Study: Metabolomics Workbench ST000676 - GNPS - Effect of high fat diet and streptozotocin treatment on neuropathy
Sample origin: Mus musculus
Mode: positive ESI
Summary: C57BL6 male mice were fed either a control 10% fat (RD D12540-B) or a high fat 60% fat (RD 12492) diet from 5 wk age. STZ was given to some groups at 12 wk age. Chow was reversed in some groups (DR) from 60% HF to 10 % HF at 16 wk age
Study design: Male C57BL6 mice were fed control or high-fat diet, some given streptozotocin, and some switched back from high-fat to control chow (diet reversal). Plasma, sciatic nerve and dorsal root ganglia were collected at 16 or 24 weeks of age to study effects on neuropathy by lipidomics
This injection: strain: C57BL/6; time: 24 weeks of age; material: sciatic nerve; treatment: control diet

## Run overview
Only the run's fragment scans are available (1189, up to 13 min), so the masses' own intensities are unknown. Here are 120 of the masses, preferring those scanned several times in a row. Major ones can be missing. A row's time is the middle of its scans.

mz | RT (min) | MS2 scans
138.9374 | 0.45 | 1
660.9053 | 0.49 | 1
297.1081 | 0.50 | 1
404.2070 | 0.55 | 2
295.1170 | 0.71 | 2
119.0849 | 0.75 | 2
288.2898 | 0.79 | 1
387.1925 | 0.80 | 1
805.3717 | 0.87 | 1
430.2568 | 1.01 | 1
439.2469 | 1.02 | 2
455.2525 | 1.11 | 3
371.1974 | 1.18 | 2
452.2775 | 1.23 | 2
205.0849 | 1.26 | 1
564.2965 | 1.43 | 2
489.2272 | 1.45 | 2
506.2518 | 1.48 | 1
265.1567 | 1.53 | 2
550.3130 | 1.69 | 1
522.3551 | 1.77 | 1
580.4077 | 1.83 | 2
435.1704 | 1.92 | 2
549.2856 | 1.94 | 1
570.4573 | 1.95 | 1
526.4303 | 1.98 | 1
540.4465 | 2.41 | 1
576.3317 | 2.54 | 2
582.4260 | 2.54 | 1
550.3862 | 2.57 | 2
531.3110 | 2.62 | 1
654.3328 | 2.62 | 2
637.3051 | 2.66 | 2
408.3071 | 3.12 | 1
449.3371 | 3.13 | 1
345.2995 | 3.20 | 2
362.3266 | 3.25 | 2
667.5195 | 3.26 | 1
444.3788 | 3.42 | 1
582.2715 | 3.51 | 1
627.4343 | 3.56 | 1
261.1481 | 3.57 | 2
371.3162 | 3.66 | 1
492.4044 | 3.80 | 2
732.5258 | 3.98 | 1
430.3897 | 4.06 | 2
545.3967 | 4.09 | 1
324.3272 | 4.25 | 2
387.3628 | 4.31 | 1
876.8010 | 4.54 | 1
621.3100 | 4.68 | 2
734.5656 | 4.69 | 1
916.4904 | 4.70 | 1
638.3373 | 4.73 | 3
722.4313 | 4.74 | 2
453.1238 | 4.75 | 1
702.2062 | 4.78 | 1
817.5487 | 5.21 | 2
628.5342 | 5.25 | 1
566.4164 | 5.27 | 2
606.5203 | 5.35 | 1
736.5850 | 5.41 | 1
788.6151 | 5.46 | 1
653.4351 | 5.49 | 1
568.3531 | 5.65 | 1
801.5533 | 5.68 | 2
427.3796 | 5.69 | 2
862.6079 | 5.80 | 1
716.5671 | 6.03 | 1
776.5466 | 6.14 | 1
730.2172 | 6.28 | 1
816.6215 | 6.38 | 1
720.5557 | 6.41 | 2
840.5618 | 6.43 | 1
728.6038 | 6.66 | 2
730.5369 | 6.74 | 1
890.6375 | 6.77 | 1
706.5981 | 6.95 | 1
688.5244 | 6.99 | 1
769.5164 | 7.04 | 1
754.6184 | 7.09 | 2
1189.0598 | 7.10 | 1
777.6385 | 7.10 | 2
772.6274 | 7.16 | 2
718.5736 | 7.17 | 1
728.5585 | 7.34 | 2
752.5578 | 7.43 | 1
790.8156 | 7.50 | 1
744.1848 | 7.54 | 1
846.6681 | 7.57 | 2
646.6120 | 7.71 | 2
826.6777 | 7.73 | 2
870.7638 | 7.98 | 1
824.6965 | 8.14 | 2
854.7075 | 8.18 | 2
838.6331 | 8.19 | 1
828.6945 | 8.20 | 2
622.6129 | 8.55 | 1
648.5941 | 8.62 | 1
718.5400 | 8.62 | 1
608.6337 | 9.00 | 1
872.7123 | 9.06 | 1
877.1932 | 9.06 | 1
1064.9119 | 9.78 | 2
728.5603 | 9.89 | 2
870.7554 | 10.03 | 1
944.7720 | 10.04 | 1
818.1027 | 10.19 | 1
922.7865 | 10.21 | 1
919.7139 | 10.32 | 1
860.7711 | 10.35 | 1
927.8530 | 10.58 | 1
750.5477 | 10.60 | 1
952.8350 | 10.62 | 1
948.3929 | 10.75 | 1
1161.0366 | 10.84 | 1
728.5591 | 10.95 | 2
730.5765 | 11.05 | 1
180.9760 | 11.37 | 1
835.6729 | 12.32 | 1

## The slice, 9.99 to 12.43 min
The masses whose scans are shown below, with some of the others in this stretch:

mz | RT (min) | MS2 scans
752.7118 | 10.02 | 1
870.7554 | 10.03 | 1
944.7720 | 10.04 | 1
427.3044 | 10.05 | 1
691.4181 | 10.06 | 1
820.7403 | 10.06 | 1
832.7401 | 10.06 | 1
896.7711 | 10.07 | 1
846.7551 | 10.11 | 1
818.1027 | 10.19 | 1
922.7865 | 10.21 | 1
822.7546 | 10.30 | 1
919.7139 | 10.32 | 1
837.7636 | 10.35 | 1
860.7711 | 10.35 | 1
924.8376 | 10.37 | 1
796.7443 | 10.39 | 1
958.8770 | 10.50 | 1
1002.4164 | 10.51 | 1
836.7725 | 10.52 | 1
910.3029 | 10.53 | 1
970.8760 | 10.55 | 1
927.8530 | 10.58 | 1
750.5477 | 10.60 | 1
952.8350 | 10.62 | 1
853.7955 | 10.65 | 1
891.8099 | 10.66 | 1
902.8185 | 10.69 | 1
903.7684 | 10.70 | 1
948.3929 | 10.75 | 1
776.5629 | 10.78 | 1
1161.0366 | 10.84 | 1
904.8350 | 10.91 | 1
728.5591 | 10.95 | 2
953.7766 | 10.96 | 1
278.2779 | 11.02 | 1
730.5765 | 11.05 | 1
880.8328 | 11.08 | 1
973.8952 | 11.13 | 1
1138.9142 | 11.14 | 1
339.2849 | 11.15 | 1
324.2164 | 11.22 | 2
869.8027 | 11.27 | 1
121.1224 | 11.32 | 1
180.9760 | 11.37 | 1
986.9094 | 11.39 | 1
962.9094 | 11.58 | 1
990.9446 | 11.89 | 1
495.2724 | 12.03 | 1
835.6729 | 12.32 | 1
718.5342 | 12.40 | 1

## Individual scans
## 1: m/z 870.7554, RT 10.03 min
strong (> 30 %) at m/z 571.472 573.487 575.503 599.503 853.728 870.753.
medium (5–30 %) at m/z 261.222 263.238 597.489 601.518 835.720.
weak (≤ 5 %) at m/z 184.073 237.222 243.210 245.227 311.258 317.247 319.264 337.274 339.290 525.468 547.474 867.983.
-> [M+NH4]+ of TG 52:5, C55H96O6 (rule-based lipid annotation).
Annotated peaks: 261.222: C18H29O+; 311.258: C19H35O3+; 337.274: C21H37O3+; 547.474: C35H63O4+; 571.472: C37H63O4+; 573.487: C37H65O4+; 575.503: C37H67O4+; 597.489: C39H65O4+; 599.503: C39H67O4+; 601.518: C39H69O4+; 835.720: C55H95O5+; 853.728: C55H97O6+; 870.753: C55H100NO6+ precursor

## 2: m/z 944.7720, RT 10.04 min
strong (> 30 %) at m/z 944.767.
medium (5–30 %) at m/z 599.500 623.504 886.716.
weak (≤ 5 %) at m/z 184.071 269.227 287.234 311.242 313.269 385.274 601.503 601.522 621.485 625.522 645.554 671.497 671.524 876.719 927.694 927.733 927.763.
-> [M+NH4]+ of TG 58:10, C61H98O6 (rule-based lipid annotation).
Annotated peaks: 269.227: C20H29+; 599.500: C39H67O4+; 621.485: C41H65O4+; 623.504: C41H67O4+; 671.497: C45H67O4+; 876.719: C60H94NO3+; 944.767: C61H102NO6+ precursor

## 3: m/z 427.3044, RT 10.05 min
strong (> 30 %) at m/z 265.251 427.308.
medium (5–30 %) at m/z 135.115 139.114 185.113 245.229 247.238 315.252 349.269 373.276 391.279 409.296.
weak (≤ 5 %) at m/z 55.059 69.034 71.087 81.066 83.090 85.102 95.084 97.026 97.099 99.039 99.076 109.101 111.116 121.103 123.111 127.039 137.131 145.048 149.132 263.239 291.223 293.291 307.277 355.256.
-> Precursor loses C6H10O5 to 265.251. Fragments with one fitting formula: 149.132 C11H17+, 109.101 C8H13+. No formula scored well. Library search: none.

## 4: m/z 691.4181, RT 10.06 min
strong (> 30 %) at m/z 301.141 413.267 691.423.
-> Best ion formula, uncertain: C40H60NaO8+.

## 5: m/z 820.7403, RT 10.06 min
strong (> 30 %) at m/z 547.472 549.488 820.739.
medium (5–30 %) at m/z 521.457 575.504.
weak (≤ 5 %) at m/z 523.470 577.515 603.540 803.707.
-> Level 3: TG 48:2 | C51H94O6 | [M+NH4]+.
Annotated peaks: 521.457: C33H61O4+; 523.470: C33H63O4+; 547.472: C35H63O4+; 549.488: C35H65O4+; 575.504: C37H67O4+; 577.515: C37H69O4+; 803.707: C51H95O6+; 820.739: C51H98NO6+ precursor

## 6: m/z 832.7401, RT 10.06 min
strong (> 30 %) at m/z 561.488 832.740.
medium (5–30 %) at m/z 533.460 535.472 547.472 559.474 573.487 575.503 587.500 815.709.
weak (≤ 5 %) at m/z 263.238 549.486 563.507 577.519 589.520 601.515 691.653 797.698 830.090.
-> Level 3: TG 49:3 | C52H94O6 | [M+NH4]+. Sum composition; the individual chains are not resolved.
Annotated peaks: 535.472: C34H63O4+; 547.472: C35H63O4+; 549.486: C35H65O4+; 559.474: C36H63O4+; 561.488: C36H65O4+; 573.487: C37H65O4+; 575.503: C37H67O4+; 577.519: C37H69O4+; 587.500: C38H67O4+; 589.520: C38H69O4+; 601.515: C39H69O4+; 815.709: C52H95O6+; 832.740: C52H98NO6+ precursor

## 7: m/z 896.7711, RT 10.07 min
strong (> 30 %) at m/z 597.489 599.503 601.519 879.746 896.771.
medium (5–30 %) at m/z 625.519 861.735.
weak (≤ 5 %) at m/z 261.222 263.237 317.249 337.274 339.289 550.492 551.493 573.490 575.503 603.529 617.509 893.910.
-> [M+NH4]+ of TG 54:6, C57H98O6 (rule-based lipid annotation).
Annotated peaks: 261.222: C18H29O+; 263.237: C18H31O+; 337.274: C21H37O3+; 573.490: C37H65O4+; 597.489: C39H65O4+; 599.503: C39H67O4+; 601.519: C39H69O4+; 625.519: C41H69O4+; 861.735: C57H97O5+; 879.746: C57H99O6+; 896.771: C57H102NO6+ precursor

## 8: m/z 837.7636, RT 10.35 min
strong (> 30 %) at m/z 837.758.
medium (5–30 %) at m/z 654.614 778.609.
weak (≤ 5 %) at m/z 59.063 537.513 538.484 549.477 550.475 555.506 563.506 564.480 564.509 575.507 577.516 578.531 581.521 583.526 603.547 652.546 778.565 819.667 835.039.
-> Best ion formula, uncertain: C51H101N2O6+. This ion alone may not settle the call.

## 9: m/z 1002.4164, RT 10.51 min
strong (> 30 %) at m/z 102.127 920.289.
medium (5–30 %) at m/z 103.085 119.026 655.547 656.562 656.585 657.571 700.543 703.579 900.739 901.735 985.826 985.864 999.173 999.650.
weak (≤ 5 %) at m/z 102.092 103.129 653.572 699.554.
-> Fragments with one fitting formula: 103.085 C4H11N2O+, 102.127 C6H16N+. No formula scored well. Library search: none.

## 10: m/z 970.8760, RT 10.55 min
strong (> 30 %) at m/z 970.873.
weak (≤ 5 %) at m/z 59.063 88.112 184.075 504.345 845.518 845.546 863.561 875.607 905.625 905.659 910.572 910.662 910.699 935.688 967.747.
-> Best ion formula, uncertain: C62H116NO6+. This scan alone may not settle the call.

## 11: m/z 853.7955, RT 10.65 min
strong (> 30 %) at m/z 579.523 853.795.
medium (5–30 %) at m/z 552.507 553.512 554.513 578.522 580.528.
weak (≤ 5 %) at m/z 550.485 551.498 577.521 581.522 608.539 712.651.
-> Best ion formula, uncertain: C52H105N2O6+. This ion alone may not settle the call.
Annotated peaks: 554.513: C34H68NO4+; 580.528: C36H70NO4+; 853.795: C52H105N2O6+ precursor

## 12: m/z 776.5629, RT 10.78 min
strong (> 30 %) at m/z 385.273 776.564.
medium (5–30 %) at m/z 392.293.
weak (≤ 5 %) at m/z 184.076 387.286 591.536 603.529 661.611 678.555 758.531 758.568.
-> No formula scored well. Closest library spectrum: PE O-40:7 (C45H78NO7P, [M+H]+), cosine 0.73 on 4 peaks; too weak to name it. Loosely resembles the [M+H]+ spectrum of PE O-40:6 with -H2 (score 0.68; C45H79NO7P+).

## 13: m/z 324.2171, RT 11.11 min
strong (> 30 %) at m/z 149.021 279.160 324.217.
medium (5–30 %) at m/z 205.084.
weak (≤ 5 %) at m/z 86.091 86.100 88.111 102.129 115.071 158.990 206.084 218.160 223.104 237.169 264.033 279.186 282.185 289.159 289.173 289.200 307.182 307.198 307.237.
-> Best ion formula, uncertain: C18H30NO4+. This spectrum alone may not be enough to confirm it.

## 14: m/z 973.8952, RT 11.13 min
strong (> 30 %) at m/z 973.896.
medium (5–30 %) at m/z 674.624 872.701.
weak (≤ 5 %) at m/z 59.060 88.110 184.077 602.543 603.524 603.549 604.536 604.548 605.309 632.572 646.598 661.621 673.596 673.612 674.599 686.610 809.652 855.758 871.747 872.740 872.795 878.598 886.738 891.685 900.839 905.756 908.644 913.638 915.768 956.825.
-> Best ion formula, uncertain: C62H118NO6+. The selected precursor is its M+1 isotope peak.

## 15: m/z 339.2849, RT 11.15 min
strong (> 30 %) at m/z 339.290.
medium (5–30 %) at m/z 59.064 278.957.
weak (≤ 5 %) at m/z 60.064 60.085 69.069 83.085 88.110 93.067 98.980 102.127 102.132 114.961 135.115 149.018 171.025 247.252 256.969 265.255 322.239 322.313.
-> Fragments with one fitting formula: 102.127 C6H16N+, 83.085 C6H11+, 69.069 C5H9+. No formula scored well. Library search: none.

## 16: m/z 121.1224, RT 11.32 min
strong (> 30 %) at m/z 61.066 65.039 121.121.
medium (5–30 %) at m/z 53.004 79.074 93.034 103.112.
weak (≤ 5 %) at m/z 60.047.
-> Best ion formula, uncertain: C6H17O2+.

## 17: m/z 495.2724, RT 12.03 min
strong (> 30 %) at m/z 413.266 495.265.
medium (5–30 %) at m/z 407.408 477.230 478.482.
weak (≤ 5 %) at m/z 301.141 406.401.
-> Tentative formulas, best first: C23H44O9P+ 0.18. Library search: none.

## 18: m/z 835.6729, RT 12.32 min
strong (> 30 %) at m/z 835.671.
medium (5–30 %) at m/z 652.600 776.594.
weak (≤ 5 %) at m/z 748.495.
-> Probably SM 42:2;O2, C47H93N2O6P, as [M+Na]+. This ion alone may not settle the call.
Annotated peaks: 776.594: C44H84NNaO6P+; 835.671: C47H93N2NaO6P+ precursor

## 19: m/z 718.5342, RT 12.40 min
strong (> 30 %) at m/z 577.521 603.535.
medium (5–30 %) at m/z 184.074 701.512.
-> Tentative formulas, best first: C39H77NO8P+ 0.44. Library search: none.

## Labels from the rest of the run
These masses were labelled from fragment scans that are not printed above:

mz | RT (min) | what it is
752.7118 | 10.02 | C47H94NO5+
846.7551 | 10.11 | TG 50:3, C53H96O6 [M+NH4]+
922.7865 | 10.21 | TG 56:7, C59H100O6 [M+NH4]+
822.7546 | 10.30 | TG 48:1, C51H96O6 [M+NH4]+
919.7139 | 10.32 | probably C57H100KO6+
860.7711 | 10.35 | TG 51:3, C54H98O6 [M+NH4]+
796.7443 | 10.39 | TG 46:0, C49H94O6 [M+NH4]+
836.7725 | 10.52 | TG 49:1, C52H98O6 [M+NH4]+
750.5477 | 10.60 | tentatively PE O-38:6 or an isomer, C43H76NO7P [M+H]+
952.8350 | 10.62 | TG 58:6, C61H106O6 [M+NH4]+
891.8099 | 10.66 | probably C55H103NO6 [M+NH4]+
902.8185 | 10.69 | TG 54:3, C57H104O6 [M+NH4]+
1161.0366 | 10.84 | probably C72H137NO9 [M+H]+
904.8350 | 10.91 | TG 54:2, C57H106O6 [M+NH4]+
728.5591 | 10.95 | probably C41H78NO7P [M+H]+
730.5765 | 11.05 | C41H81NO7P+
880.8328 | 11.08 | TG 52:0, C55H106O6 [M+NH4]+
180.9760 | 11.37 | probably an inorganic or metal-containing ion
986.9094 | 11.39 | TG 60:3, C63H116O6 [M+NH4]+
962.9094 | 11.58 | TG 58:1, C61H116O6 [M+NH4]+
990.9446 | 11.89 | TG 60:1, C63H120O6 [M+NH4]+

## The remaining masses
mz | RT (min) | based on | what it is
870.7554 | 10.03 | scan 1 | TG 52:5, C55H96O6 [M+NH4]+
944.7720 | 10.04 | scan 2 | TG 58:10, C61H98O6 [M+NH4]+
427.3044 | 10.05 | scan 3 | not assigned
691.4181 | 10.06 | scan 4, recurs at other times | tentatively C40H60NaO8+ (perhaps background, or a peak's tail)
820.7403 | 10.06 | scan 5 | TG 48:2, C51H94O6 [M+NH4]+
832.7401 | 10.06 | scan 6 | TG 49:3, C52H94O6 [M+NH4]+
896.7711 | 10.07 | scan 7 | TG 54:6, C57H98O6 [M+NH4]+
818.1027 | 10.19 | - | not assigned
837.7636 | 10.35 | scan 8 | tentatively C51H101N2O6+
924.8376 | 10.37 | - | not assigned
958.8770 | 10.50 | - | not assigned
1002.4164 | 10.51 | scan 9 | not assigned
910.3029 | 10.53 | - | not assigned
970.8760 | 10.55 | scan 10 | tentatively C62H116NO6+
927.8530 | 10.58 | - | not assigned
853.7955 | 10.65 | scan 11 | tentatively C52H105N2O6+
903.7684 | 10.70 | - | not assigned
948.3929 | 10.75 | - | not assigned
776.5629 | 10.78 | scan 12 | not assigned
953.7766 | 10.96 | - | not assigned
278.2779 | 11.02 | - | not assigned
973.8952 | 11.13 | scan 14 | perhaps an isotope peak of C62H118NO6+
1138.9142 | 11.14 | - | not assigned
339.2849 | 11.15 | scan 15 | not assigned
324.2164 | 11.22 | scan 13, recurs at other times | tentatively C18H30NO4+ (perhaps background, or a peak's tail)
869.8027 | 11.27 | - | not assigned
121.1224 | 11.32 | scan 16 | tentatively C6H17O2+
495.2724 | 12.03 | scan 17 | not assigned
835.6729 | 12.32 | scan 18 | likely SM 42:2;O2, C47H93N2O6P [M+Na]+
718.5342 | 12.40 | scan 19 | not assigned